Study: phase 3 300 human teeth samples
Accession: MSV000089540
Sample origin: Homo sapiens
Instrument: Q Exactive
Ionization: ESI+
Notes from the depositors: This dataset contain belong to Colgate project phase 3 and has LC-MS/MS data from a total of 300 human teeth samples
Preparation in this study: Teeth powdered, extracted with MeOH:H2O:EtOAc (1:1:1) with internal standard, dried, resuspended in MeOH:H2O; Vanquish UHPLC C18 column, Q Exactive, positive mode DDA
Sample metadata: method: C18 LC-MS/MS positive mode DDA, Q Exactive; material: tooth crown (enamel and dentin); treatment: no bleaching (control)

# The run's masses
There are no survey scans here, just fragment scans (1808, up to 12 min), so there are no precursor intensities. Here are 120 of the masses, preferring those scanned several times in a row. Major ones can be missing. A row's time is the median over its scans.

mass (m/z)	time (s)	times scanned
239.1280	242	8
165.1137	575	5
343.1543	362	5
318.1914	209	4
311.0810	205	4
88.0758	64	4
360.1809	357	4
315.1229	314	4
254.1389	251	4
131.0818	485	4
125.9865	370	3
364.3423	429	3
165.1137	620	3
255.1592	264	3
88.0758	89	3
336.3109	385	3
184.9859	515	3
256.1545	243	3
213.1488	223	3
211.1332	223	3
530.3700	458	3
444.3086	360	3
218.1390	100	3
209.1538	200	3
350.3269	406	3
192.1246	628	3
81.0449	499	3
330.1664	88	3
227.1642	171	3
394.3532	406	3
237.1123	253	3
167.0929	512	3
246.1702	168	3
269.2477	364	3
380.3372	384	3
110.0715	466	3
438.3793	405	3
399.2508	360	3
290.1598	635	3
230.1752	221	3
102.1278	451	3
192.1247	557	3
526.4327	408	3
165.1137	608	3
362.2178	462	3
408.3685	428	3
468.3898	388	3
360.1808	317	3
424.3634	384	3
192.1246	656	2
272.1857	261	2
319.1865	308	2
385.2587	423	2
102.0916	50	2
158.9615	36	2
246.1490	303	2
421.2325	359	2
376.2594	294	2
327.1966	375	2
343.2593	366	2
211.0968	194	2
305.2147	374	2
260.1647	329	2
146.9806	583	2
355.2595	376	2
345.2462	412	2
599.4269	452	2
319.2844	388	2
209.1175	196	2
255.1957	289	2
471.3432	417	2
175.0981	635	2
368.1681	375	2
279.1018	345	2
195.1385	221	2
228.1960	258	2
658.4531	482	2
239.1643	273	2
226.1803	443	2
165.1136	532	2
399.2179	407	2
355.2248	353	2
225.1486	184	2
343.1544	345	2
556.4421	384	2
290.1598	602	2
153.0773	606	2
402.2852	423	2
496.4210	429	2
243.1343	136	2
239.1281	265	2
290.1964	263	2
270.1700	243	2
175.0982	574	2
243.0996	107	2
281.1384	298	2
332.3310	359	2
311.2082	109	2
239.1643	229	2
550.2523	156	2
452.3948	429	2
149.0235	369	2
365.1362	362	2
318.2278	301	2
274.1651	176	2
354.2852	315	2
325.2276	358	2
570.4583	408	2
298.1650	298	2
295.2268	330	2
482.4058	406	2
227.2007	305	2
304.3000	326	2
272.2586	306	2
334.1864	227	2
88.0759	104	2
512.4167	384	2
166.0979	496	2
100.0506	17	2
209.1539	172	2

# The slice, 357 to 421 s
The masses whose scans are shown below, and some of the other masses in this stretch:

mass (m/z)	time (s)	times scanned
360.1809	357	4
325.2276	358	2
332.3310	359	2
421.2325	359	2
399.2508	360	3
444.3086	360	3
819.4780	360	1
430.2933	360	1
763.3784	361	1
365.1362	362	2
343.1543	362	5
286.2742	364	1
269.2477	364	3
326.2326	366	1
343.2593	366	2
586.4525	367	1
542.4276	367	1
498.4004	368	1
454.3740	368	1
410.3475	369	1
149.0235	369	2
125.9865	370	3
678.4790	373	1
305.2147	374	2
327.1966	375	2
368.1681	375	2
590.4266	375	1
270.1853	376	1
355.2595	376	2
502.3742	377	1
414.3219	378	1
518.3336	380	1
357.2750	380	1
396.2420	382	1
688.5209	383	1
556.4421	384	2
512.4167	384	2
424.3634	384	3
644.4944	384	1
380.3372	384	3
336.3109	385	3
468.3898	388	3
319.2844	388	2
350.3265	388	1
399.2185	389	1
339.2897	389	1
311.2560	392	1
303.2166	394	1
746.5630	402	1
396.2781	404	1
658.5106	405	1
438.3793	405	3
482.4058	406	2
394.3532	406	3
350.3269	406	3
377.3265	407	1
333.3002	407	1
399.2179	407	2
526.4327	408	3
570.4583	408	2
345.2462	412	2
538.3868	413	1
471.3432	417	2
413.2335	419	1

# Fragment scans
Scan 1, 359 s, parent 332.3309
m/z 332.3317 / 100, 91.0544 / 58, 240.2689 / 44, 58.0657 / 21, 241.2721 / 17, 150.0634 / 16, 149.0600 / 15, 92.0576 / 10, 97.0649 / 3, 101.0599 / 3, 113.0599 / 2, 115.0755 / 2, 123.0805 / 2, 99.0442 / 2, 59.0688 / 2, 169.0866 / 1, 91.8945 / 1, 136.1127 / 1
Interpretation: The ion is C23H42N+. Estimated probability 0.98. Likely class: Benzene and substituted derivatives. A better scan would help confirm this.
Fragment ions:
- m/z 58.0657 C3H8N+
- m/z 91.0544 C7H7+
- m/z 240.2689 C16H34N+
- m/z 332.3317 C23H42N+ precursor

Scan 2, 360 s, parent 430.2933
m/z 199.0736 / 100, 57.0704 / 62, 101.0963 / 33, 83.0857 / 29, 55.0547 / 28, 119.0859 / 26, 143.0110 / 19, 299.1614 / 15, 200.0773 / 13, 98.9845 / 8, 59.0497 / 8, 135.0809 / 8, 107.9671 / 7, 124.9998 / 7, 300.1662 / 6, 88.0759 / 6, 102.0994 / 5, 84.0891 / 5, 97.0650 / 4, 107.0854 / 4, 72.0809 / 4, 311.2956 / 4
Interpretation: Tentative composition C19H45NO7P+. Estimated probability 0.61.
Fragment ions:
- m/z 55.0547 C4H7+
- m/z 57.0704 C4H9+
- m/z 59.0497 C3H7O+
- m/z 83.0857 C6H11+
- m/z 97.0650 C6H9O+
- m/z 98.9845 H4O4P+
- m/z 101.0963 C6H13O+
- m/z 107.0854 C8H11+
- m/z 119.0859 C9H11+
- m/z 124.9998 C2H6O4P+
- m/z 135.0809 C9H11O+
- m/z 143.0110 C2H8O5P+
- m/z 199.0736 C6H16O5P+

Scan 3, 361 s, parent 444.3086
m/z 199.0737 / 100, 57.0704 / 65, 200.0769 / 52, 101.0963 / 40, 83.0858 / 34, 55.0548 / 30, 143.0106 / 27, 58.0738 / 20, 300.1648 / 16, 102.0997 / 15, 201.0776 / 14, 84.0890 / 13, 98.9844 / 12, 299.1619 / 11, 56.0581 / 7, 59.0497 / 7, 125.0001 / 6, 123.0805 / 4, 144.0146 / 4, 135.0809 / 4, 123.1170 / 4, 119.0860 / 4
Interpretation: C20H47NO7P+; most likely C20H43O7P as [M+NH4]+. No structure assigned. Estimated probability 0.80.
Fragment ions:
- m/z 55.0548 C4H7+
- m/z 57.0704 C4H9+
- m/z 59.0497 C3H7O+
- m/z 83.0858 C6H11+
- m/z 98.9844 H4O4P+
- m/z 101.0963 C6H13O+
- m/z 123.0805 C8H11O+
- m/z 125.0001 C2H6O4P+
- m/z 143.0106 C2H8O5P+
- m/z 199.0737 C6H16O5P+
- m/z 299.1619 C12H28O6P+

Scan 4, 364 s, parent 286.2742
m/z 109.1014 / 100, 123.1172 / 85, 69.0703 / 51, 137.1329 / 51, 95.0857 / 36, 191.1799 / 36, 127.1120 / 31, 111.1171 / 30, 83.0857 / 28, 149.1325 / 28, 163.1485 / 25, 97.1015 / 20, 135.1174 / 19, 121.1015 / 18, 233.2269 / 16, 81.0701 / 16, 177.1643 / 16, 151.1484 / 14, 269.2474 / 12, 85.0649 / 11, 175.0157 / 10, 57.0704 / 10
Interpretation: C17H36NO2+; most likely C17H32O2 as [M+NH4]+. No structure assigned. Estimated probability 0.97.
Fragment ions:
- m/z 57.0704 C4H9+
- m/z 69.0703 C5H9+
- m/z 81.0701 C6H9+
- m/z 83.0857 C6H11+
- m/z 85.0649 C5H9O+
- m/z 95.0857 C7H11+
- m/z 97.1015 C7H13+
- m/z 109.1014 C8H13+
- m/z 111.1171 C8H15+
- m/z 121.1015 C9H13+
- m/z 123.1172 C9H15+
- m/z 127.1120 C8H15O+
- m/z 135.1174 C10H15+
- m/z 137.1329 C10H17+
- m/z 149.1325 C11H17+
- m/z 151.1484 C11H19+
- m/z 191.1799 C14H23+
- m/z 233.2269 C17H29+
- m/z 269.2474 C17H33O2+

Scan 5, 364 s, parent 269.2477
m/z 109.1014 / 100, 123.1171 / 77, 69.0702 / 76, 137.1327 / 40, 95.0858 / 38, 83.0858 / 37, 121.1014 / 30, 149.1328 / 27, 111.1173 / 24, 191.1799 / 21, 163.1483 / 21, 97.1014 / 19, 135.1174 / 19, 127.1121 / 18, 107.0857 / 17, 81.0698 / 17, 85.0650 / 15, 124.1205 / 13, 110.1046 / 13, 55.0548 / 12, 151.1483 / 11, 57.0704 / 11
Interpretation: Comes out with scan 4, and together they fit one molecule, C17H32O2, as [M+NH4]+ there and [M+H]+ here. That would make the ion C17H33O2+.
Fragment ions:
- m/z 55.0548 C4H7+
- m/z 57.0704 C4H9+
- m/z 69.0702 C5H9+
- m/z 81.0698 C6H9+
- m/z 83.0858 C6H11+
- m/z 85.0650 C5H9O+
- m/z 95.0858 C7H11+
- m/z 97.1014 C7H13+
- m/z 107.0857 C8H11+
- m/z 109.1014 C8H13+
- m/z 111.1173 C8H15+
- m/z 121.1014 C9H13+
- m/z 123.1171 C9H15+
- m/z 127.1121 C8H15O+
- m/z 135.1174 C10H15+
- m/z 137.1327 C10H17+
- m/z 151.1483 C11H19+
- m/z 191.1799 C14H23+
Ranked candidates for C17H32O2 [M+H]+:
- CC(O)CC1C(C)(O)CCC2C(C)(C)CCCC21C 0.16
- something else 0.84

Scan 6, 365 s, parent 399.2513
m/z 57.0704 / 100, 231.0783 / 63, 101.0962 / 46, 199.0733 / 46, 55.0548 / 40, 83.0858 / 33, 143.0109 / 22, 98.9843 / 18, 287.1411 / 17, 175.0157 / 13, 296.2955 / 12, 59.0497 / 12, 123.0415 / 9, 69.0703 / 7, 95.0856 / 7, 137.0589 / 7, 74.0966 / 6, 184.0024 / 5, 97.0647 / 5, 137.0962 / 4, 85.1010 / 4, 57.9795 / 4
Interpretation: Level 3: C18H39O7P | [M+H]+ | Tri(butoxyethyl)phosphate or isomer | C(COP(=O)(OCCOCCCC)OCCOCCCC)OCCCC. Compound class: Organic phosphoric acids and derivatives.
Fragment ions:
- m/z 55.0548 C4H7+
- m/z 57.0704 C4H9+
- m/z 59.0497 C3H7O+
- m/z 83.0858 C6H11+
- m/z 98.9843 H4O4P+
- m/z 101.0962 C6H13O+
- m/z 143.0109 C2H8O5P+
- m/z 199.0733 C6H16O5P+

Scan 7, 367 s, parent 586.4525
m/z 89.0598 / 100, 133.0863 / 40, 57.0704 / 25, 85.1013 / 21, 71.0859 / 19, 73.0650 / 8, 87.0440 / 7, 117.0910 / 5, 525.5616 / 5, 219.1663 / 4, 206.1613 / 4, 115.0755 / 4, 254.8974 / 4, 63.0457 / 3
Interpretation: [M+NH4]+ of C29H60O10; a weak lead is CCCCCCCCCCCOCCOCCOCCOCCOCCOCCOCCOCCOCCO or something close to it. Estimated probability 0.52. Likely class: Organooxygen compounds.
Fragment ions:
- m/z 57.0704 C4H9+
- m/z 71.0859 C5H11+
- m/z 73.0650 C4H9O+
- m/z 85.1013 C6H13+
- m/z 87.0440 C4H7O2+
- m/z 89.0598 C4H9O2+
- m/z 117.0910 C6H13O2+
- m/z 133.0863 C6H13O3+

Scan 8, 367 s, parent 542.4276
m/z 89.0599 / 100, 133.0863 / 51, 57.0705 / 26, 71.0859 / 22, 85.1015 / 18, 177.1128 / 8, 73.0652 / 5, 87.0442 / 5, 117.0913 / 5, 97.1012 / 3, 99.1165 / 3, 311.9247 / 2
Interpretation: [M+NH4]+ of C27H56O9; a weak lead is CCCCCCCCCCCOCCOCCOCCOCCOCCOCCOCCOCCO or something close to it. Estimated probability 0.61. Likely class: Organooxygen compounds.
Fragment ions:
- m/z 57.0705 C4H9+
- m/z 71.0859 C5H11+
- m/z 73.0652 C4H9O+
- m/z 85.1015 C6H13+
- m/z 87.0442 C4H7O2+
- m/z 89.0599 C4H9O2+
- m/z 117.0913 C6H13O2+
- m/z 133.0863 C6H13O3+
- m/z 177.1128 C8H17O4+

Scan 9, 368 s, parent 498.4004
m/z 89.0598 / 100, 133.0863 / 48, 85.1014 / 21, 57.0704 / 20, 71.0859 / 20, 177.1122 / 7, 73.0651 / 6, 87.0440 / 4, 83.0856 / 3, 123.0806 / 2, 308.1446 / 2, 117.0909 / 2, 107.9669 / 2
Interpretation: [M+NH4]+ of C25H52O8; a weak lead is CCCCCCCCCCCOCCOCCOCCOCCOCCOCCOCCO or something close to it. Estimated probability 0.69. Likely class: Organooxygen compounds.
Fragment ions:
- m/z 57.0704 C4H9+
- m/z 71.0859 C5H11+
- m/z 73.0651 C4H9O+
- m/z 85.1014 C6H13+
- m/z 89.0598 C4H9O2+
- m/z 133.0863 C6H13O3+
- m/z 177.1122 C8H17O4+

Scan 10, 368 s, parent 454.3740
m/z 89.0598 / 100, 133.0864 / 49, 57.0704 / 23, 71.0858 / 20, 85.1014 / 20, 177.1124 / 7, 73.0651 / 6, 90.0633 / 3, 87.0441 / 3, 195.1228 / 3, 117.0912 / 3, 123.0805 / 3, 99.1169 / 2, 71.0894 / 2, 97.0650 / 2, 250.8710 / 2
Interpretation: [M+NH4]+ of C23H48O7; a weak lead is CCCCCCCCCCCOCCOCCOCCOCCOCCOCCO or something close to it. Estimated probability 0.66. Likely class: Organooxygen compounds.
Fragment ions:
- m/z 57.0704 C4H9+
- m/z 71.0858 C5H11+
- m/z 73.0651 C4H9O+
- m/z 85.1014 C6H13+
- m/z 89.0598 C4H9O2+
- m/z 133.0864 C6H13O3+
- m/z 177.1124 C8H17O4+

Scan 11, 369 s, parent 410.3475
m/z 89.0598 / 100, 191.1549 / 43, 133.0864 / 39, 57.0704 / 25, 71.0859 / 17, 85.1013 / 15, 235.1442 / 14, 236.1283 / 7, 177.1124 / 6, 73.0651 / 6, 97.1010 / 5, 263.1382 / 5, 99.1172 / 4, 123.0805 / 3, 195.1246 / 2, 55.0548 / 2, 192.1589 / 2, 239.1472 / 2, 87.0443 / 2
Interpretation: [M+NH4]+ of C21H44O6; a weak lead is 2-[2-[2-[2-(2-undecoxyethoxy)ethoxy]ethoxy]ethoxy]ethanol, CCCCCCCCCCCOCCOCCOCCOCCOCCO or something close to it. Estimated probability 0.54. Likely class: Organooxygen compounds.
Fragment ions:
- m/z 57.0704 C4H9+
- m/z 71.0859 C5H11+
- m/z 73.0651 C4H9O+
- m/z 85.1013 C6H13+
- m/z 97.1010 C7H13+

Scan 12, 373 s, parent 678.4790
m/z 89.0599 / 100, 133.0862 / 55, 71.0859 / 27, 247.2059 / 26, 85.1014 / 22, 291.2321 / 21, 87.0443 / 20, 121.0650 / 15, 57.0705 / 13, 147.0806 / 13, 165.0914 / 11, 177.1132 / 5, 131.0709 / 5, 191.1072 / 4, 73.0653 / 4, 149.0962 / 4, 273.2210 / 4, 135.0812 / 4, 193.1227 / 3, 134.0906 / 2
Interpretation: [M+NH4]+ of C35H64O11; a weak lead is CCCCCCCCCc1ccc(OCCOCCOCCOCCOCCOCCOCCOCCOCCOCCO)cc1 or something close to it. Estimated probability 0.52.
Fragment ions:
- m/z 57.0705 C4H9+
- m/z 71.0859 C5H11+
- m/z 73.0653 C4H9O+
- m/z 85.1014 C6H13+
- m/z 87.0443 C4H7O2+
- m/z 89.0599 C4H9O2+
- m/z 121.0650 C8H9O+
- m/z 131.0709 C6H11O3+
- m/z 133.0862 C6H13O3+
- m/z 147.0806 C10H11O+
- m/z 149.0962 C10H13O+
- m/z 165.0914 C10H13O2+
- m/z 177.1132 C8H17O4+
- m/z 191.1072 C12H15O2+
- m/z 247.2059 C17H27O+
- m/z 291.2321 C19H31O2+
Ranked candidates for C35H64O11 [M+NH4]+:
- CCCCCCCCCc1ccc(OCCOCCOCCOCCOCCOCCOCCOCCOCCOCCO)cc1 0.17
- CCCCCCC(C)(C)c1ccc(OCCOCCOCCOCCOCCOCCOCCOCCOCCOCCO)cc1 0.14
- CC(C)CC(C)CC(C)c1ccc(OCCOCCOCCOCCOCCOCCOCCOCCOCCOCCO)cc1 0.06
- something else 0.63

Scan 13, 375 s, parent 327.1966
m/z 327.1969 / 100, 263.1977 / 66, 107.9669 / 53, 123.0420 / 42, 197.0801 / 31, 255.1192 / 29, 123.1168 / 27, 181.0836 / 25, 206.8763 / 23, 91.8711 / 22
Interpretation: The ion is C16H32NaO3S+. This ion alone may not settle the call.

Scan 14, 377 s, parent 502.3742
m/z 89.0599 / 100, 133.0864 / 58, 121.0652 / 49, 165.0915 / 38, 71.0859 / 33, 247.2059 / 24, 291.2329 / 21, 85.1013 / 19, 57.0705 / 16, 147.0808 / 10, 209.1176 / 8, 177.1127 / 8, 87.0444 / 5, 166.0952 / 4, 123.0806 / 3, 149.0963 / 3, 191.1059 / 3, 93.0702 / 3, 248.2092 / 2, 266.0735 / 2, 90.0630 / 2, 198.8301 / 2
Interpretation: [M+NH4]+ of C27H48O7; a weak lead is CCCCCCCCCc1ccc(OCCOCCOCCOCCOCCOCCO)cc1 or something close to it. Estimated probability 0.52. Likely class: Phenol ethers.
Fragment ions:
- m/z 57.0705 C4H9+
- m/z 71.0859 C5H11+
- m/z 85.1013 C6H13+
- m/z 87.0444 C4H7O2+
- m/z 121.0652 C8H9O+
- m/z 147.0808 C10H11O+
- m/z 165.0915 C10H13O2+
- m/z 209.1176 C12H17O3+
- m/z 247.2059 C17H27O+
Ranked candidates for C27H48O7 [M+NH4]+:
- CCCCCCCCCc1ccc(OCCOCCOCCOCCOCCOCCO)cc1 0.41
- CCCCCCC(C)(C)c1ccc(OCCOCCOCCOCCOCCOCCO)cc1 0.15
- CCCCCCCCCc1ccccc1OCCOCCOCCOCCOCCOCCO 0.05
- something else 0.39

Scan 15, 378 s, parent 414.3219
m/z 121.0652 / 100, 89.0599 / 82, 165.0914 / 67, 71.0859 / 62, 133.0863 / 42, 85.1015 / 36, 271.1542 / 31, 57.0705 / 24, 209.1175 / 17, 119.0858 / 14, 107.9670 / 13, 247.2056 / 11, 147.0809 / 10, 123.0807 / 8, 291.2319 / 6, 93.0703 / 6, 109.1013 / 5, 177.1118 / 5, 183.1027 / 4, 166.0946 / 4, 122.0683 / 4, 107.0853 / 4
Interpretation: [M+NH4]+ of C23H40O5; a weak lead is nonoxynol 4, CCCCCCCCCc1ccc(OCCOCCOCCOCCO)cc1 or something close to it. Estimated probability 0.51.
Fragment ions:
- m/z 57.0705 C4H9+
- m/z 71.0859 C5H11+
- m/z 85.1015 C6H13+
- m/z 93.0703 C7H9+
- m/z 109.1013 C8H13+
- m/z 119.0858 C9H11+
- m/z 121.0652 C8H9O+
- m/z 123.0807 C8H11O+
- m/z 147.0809 C10H11O+
- m/z 165.0914 C10H13O2+
- m/z 209.1175 C12H17O3+
- m/z 271.1542 C14H23O5+

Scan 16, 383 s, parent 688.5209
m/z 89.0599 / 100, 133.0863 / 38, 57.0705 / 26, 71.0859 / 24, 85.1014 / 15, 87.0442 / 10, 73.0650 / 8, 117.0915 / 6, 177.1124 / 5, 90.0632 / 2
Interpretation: [M+NH4]+ of C34H70O12; a weak lead is CCCCCCCCCCCCOCCOCCOCCOCCOCCOCCOCCOCCOCCOCCOCCO or something close to it. Estimated probability 0.57. Likely class: Organooxygen compounds.
Fragment ions:
- m/z 57.0705 C4H9+
- m/z 71.0859 C5H11+
- m/z 73.0650 C4H9O+
- m/z 85.1014 C6H13+
- m/z 87.0442 C4H7O2+
- m/z 89.0599 C4H9O2+
- m/z 117.0915 C6H13O2+
- m/z 133.0863 C6H13O3+
- m/z 177.1124 C8H17O4+

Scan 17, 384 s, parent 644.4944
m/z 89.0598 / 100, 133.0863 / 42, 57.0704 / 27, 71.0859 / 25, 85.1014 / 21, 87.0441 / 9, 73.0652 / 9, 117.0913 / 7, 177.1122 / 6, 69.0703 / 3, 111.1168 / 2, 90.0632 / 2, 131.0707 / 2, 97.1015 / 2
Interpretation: [M+NH4]+ of C32H66O11; a weak lead is CCCCCCCCCCCCOCCOCCOCCOCCOCCOCCOCCOCCOCCOCCO or something close to it. Estimated probability 0.54. Likely class: Organooxygen compounds.
Fragment ions:
- m/z 57.0704 C4H9+
- m/z 71.0859 C5H11+
- m/z 73.0652 C4H9O+
- m/z 85.1014 C6H13+
- m/z 87.0441 C4H7O2+
- m/z 89.0598 C4H9O2+
- m/z 117.0913 C6H13O2+
- m/z 133.0863 C6H13O3+
- m/z 177.1122 C8H17O4+

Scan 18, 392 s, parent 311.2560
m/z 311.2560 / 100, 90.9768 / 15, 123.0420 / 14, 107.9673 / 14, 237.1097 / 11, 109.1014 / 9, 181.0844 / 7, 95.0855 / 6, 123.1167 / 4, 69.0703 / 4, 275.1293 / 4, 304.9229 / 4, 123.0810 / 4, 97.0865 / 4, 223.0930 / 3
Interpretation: The ion is C17H36NaO3+. This ion alone may not settle the call.

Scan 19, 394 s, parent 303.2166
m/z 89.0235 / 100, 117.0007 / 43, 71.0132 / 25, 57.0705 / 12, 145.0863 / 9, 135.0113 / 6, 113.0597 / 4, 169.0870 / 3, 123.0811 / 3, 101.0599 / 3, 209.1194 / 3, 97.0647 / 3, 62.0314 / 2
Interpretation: [M+H]+ of C16H30O5; best candidate, uncertain: dibutyl 2-butoxybutanedioate, CCCCOC(=O)CC(OCCCC)C(=O)OCCCC. Estimated probability 0.56.
Fragment ions:
- m/z 57.0705 C4H9+
- m/z 71.0132 C3H3O2+
- m/z 89.0235 C3H5O3+
- m/z 145.0863 C7H13O3+
Ranked candidates for C16H30O5 [M+H]+:
- dibutyl 2-butoxybutanedioate, CCCCOC(=O)CC(OCCCC)C(=O)OCCCC 0.56
- bis(2-methylpropyl) 2-(2-methylpropoxy)butanedioate, CC(C)COC(=O)CC(OCC(C)C)C(=O)OCC(C)C 0.09
- something else 0.35

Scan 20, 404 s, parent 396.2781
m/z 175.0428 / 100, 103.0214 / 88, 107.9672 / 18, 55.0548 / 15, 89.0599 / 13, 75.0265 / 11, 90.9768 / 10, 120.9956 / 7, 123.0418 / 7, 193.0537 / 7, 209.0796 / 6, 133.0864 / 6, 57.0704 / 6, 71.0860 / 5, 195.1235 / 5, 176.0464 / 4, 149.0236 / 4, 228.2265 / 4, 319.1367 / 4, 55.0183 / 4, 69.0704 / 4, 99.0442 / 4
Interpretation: By mass alone: 133.0864 C6H13O3+, 89.0599 C4H9O2+, 71.0860 C5H11+, 57.0704 C4H9+, 55.0548 C4H7+. Ranked ion formulas (unconfirmed): C19H42NO5S+ 0.28.

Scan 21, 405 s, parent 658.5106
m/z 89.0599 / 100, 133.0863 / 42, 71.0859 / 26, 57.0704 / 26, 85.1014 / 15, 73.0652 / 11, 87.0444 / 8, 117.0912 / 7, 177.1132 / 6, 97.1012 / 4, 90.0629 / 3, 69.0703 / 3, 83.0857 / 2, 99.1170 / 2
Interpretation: [M+NH4]+ of C33H68O11; a weak lead is C13-Alcohol-10-ethoxylate, CCCCCCCCCCCCCOCCOCCOCCOCCOCCOCCOCCOCCOCCOCCO or something close to it. Estimated probability 0.52. Likely class: Organooxygen compounds.
Fragment ions:
- m/z 57.0704 C4H9+
- m/z 71.0859 C5H11+
- m/z 73.0652 C4H9O+
- m/z 85.1014 C6H13+
- m/z 87.0444 C4H7O2+
- m/z 89.0599 C4H9O2+
- m/z 117.0912 C6H13O2+
- m/z 133.0863 C6H13O3+
- m/z 177.1132 C8H17O4+
Ranked candidates for C33H68O11 [M+NH4]+:
- C13-Alcohol-10-ethoxylate, CCCCCCCCCCCCCOCCOCCOCCOCCOCCOCCOCCOCCOCCOCCO 0.38
- CC(C)CCCCCCCCCCOCCOCCOCCOCCOCCOCCOCCOCCOCCOCCO 0.04
- something else 0.58

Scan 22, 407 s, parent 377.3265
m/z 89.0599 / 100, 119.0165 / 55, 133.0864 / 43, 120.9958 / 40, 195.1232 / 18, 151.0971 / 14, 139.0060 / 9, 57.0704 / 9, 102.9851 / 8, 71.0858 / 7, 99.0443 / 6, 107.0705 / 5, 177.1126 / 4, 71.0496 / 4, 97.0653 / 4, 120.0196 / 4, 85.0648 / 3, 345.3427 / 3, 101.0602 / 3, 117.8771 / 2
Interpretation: [M+H]+ of C21H44O5; a weak lead is 2-[2-[2-(2-tridecoxyethoxy)ethoxy]ethoxy]ethanol, CCCCCCCCCCCCCOCCOCCOCCOCCO or something close to it. Estimated probability 0.50. Likely class: Organooxygen compounds.
Fragment ions:
- m/z 57.0704 C4H9+
- m/z 71.0496 C4H7O+
- m/z 71.0858 C5H11+
- m/z 97.0653 C6H9O+
- m/z 99.0443 C5H7O2+
- m/z 107.0705 C4H11O3+
- m/z 151.0971 C6H15O4+
- m/z 195.1232 C8H19O5+
Ranked candidates for C21H44O5 [M+H]+:
- 2-[2-[2-(2-tridecoxyethoxy)ethoxy]ethoxy]ethanol, CCCCCCCCCCCCCOCCOCCOCCOCCO 0.42
- something else 0.58

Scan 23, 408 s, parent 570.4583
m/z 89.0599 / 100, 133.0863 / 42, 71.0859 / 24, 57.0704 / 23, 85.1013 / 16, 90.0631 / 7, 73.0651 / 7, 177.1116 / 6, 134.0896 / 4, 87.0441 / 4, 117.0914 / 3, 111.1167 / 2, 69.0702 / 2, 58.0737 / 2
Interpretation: [M+NH4]+ of C29H60O9; a weak lead is CCCCCCCCCCCCCOCCOCCOCCOCCOCCOCCOCCOCCO or something close to it. Estimated probability 0.54. Likely class: Organooxygen compounds.
Fragment ions:
- m/z 57.0704 C4H9+
- m/z 71.0859 C5H11+
- m/z 73.0651 C4H9O+
- m/z 85.1013 C6H13+
- m/z 89.0599 C4H9O2+
- m/z 133.0863 C6H13O3+
- m/z 177.1116 C8H17O4+

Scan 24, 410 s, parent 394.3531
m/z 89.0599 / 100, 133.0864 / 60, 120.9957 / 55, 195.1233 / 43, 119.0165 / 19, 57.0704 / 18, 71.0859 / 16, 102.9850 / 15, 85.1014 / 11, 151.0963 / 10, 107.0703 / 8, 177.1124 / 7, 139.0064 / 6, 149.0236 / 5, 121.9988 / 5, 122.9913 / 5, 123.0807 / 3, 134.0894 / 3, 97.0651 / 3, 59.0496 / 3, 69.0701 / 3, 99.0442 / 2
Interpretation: Elutes with scan 22, and the two masses fit one molecule, C21H44O5, as [M+H]+ there and [M+NH4]+ here. That would make the ion C21H48NO5+.
Fragment ions:
- m/z 57.0704 C4H9+
- m/z 71.0859 C5H11+
- m/z 85.1014 C6H13+
- m/z 107.0703 C4H11O3+
- m/z 151.0963 C6H15O4+
- m/z 195.1233 C8H19O5+
Ranked candidates for C21H44O5 [M+NH4]+:
- 2-[2-[2-(2-tridecoxyethoxy)ethoxy]ethoxy]ethanol, CCCCCCCCCCCCCOCCOCCOCCOCCO 0.13
- 2-[2-[2-(2-tridecan-7-yloxyethoxy)ethoxy]ethoxy]ethanol, CCCCCCC(CCCCCC)OCCOCCOCCOCCO 0.06
- CCCCCCCCCCCC(C)OCCOCCOCCOCCO (in silico) 0.04
- something else 0.77

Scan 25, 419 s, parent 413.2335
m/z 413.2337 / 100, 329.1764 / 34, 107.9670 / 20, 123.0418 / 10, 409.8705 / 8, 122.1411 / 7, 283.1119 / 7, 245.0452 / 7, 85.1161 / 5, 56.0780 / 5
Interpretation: Unassigned.

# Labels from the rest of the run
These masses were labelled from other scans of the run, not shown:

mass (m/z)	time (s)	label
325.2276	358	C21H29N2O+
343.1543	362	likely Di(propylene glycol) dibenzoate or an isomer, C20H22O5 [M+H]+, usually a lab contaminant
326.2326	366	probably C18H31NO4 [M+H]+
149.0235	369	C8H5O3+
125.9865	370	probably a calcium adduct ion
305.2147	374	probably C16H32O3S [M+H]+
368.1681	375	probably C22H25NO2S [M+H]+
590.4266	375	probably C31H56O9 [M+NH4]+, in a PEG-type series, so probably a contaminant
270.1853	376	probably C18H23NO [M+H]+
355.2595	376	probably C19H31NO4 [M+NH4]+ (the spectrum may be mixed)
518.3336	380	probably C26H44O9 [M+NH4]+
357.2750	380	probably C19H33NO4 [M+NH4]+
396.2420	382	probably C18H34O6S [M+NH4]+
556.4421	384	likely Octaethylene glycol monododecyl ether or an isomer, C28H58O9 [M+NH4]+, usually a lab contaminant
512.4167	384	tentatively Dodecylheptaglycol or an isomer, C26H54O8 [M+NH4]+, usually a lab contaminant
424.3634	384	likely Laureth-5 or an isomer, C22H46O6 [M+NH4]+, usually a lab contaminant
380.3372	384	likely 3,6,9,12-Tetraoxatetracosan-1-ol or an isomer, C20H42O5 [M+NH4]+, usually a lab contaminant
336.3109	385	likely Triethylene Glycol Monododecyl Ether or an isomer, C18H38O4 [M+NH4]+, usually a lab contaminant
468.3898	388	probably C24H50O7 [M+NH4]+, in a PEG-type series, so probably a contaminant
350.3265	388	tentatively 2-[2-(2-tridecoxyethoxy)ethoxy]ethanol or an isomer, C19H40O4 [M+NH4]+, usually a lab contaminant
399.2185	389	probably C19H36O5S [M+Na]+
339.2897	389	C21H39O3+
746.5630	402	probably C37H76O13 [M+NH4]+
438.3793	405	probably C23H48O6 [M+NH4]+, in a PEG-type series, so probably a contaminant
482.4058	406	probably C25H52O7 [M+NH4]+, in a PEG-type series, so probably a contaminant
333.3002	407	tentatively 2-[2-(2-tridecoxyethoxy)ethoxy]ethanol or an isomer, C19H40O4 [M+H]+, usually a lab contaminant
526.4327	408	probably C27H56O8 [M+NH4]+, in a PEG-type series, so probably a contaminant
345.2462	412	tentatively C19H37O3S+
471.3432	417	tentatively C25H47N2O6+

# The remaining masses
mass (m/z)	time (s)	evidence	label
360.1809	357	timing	probably [M+NH4]+ of the molecule that gives 343.1543 (likely Di(propylene glycol) dibenzoate or an isomer), usually a lab contaminant
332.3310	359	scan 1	probably C23H42N+
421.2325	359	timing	probably [M+Na]+ of the molecule that gives 399.2508 (tentatively Tri(butoxyethyl)phosphate or an isomer), usually a lab contaminant
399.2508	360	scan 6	tentatively Tri(butoxyethyl)phosphate or an isomer, C18H39O7P [M+H]+, usually a lab contaminant
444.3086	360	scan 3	probably C20H43O7P [M+NH4]+
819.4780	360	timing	probably [2M+Na]+ of the molecule that gives 399.2508 (tentatively Tri(butoxyethyl)phosphate or an isomer), usually a lab contaminant
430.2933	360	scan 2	tentatively C19H45NO7P+
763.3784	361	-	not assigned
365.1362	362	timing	probably [M+Na]+ of the molecule that gives 343.1543 (likely Di(propylene glycol) dibenzoate or an isomer), usually a lab contaminant
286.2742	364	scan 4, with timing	probably [M+NH4]+ of the molecule that gives 269.2477 (C17H32O2)
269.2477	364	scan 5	probably C17H32O2 [M+H]+
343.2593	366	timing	probably [M+NH4]+ of the molecule that gives 326.2326 (C18H31NO4)
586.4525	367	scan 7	tentatively CCCCCCCCCCCOCCOCCOCCOCCOCCOCCOCCOCCOCCO or an isomer, C29H60O10 [M+NH4]+, usually a lab contaminant
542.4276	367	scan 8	tentatively CCCCCCCCCCCOCCOCCOCCOCCOCCOCCOCCOCCO or an isomer, C27H56O9 [M+NH4]+, usually a lab contaminant
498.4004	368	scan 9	tentatively CCCCCCCCCCCOCCOCCOCCOCCOCCOCCOCCO or an isomer, C25H52O8 [M+NH4]+, usually a lab contaminant
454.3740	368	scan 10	tentatively CCCCCCCCCCCOCCOCCOCCOCCOCCOCCO or an isomer, C23H48O7 [M+NH4]+, usually a lab contaminant
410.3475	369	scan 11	tentatively 2-[2-[2-[2-(2-undecoxyethoxy)ethoxy]ethoxy]ethoxy]ethanol or an isomer, C21H44O6 [M+NH4]+, usually a lab contaminant
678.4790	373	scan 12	tentatively CCCCCCCCCc1ccc(OCCOCCOCCOCCOCCOCCOCCOCCOCCOCCO)cc1 or an isomer, C35H64O11 [M+NH4]+, usually a lab contaminant
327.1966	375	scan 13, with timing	probably [M+Na]+ of the molecule that gives 305.2147 (C16H32O3S)
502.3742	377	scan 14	tentatively CCCCCCCCCc1ccc(OCCOCCOCCOCCOCCOCCO)cc1 or an isomer, C27H48O7 [M+NH4]+, usually a lab contaminant
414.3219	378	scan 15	tentatively nonoxynol 4 or an isomer, C23H40O5 [M+NH4]+, usually a lab contaminant
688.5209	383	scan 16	tentatively CCCCCCCCCCCCOCCOCCOCCOCCOCCOCCOCCOCCOCCOCCOCCO or an isomer, C34H70O12 [M+NH4]+, usually a lab contaminant
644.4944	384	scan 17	tentatively CCCCCCCCCCCCOCCOCCOCCOCCOCCOCCOCCOCCOCCOCCO or an isomer, C32H66O11 [M+NH4]+, usually a lab contaminant
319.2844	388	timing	probably [M+H]+ of the molecule that gives 336.3109 (likely Triethylene Glycol Monododecyl Ether or an isomer), usually a lab contaminant
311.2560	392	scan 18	probably C17H36NaO3+
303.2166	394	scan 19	tentatively dibutyl 2-butoxybutanedioate, C16H30O5 [M+H]+, usually a lab contaminant
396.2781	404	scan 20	not assigned
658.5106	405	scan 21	tentatively C13-Alcohol-10-ethoxylate or an isomer, C33H68O11 [M+NH4]+, usually a lab contaminant
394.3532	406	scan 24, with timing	probably [M+NH4]+ of the molecule that gives 377.3265 (C21H44O5), usually a lab contaminant
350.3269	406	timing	probably [M+NH4]+ of the molecule that gives 333.3002 (tentatively 2-[2-(2-tridecoxyethoxy)ethoxy]ethanol or an isomer), usually a lab contaminant
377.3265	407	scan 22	tentatively 2-[2-[2-(2-tridecoxyethoxy)ethoxy]ethoxy]ethanol or an isomer, C21H44O5 [M+H]+, usually a lab contaminant
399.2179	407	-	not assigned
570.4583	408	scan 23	tentatively CCCCCCCCCCCCCOCCOCCOCCOCCOCCOCCOCCOCCO or an isomer, C29H60O9 [M+NH4]+, usually a lab contaminant
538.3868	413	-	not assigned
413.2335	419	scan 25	not assigned

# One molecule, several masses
- At 360 s, 3 masses probably come from one molecule, tentatively Tri(butoxyethyl)phosphate or an isomer (C18H39O7P), usually a lab contaminant: 399.2508 [M+H]+, 421.2325 [M+Na]+ and 819.4780 [2M+Na]+.
- At 362 s, 3 masses probably come from one molecule, likely Di(propylene glycol) dibenzoate or an isomer (C20H22O5), usually a lab contaminant: 343.1543 [M+H]+, 365.1362 [M+Na]+ and 360.1809 [M+NH4]+.
- At 364 s, 2 masses probably come from one molecule, C17H32O2: 269.2477 [M+H]+ and 286.2742 [M+NH4]+.
- At 366 s, 2 masses probably come from one molecule, C18H31NO4: 326.2326 [M+H]+ and 343.2593 [M+NH4]+.
- At 374 s, 2 masses probably come from one molecule, C16H32O3S: 305.2147 [M+H]+ and 327.1966 [M+Na]+.
- At 385 s, 2 masses probably come from one molecule, likely Triethylene Glycol Monododecyl Ether or an isomer (C18H38O4), usually a lab contaminant: 336.3109 [M+NH4]+ and 319.2844 [M+H]+.
- At 407 s, 2 masses probably come from one molecule, tentatively 2-[2-[2-(2-tridecoxyethoxy)ethoxy]ethoxy]ethanol or an isomer (C21H44O5), usually a lab contaminant: 377.3265 [M+H]+ and 394.3532 [M+NH4]+.
- At 407 s, 2 masses probably come from one molecule, tentatively 2-[2-(2-tridecoxyethoxy)ethoxy]ethanol or an isomer (C19H40O4), usually a lab contaminant: 333.3002 [M+H]+ and 350.3269 [M+NH4]+.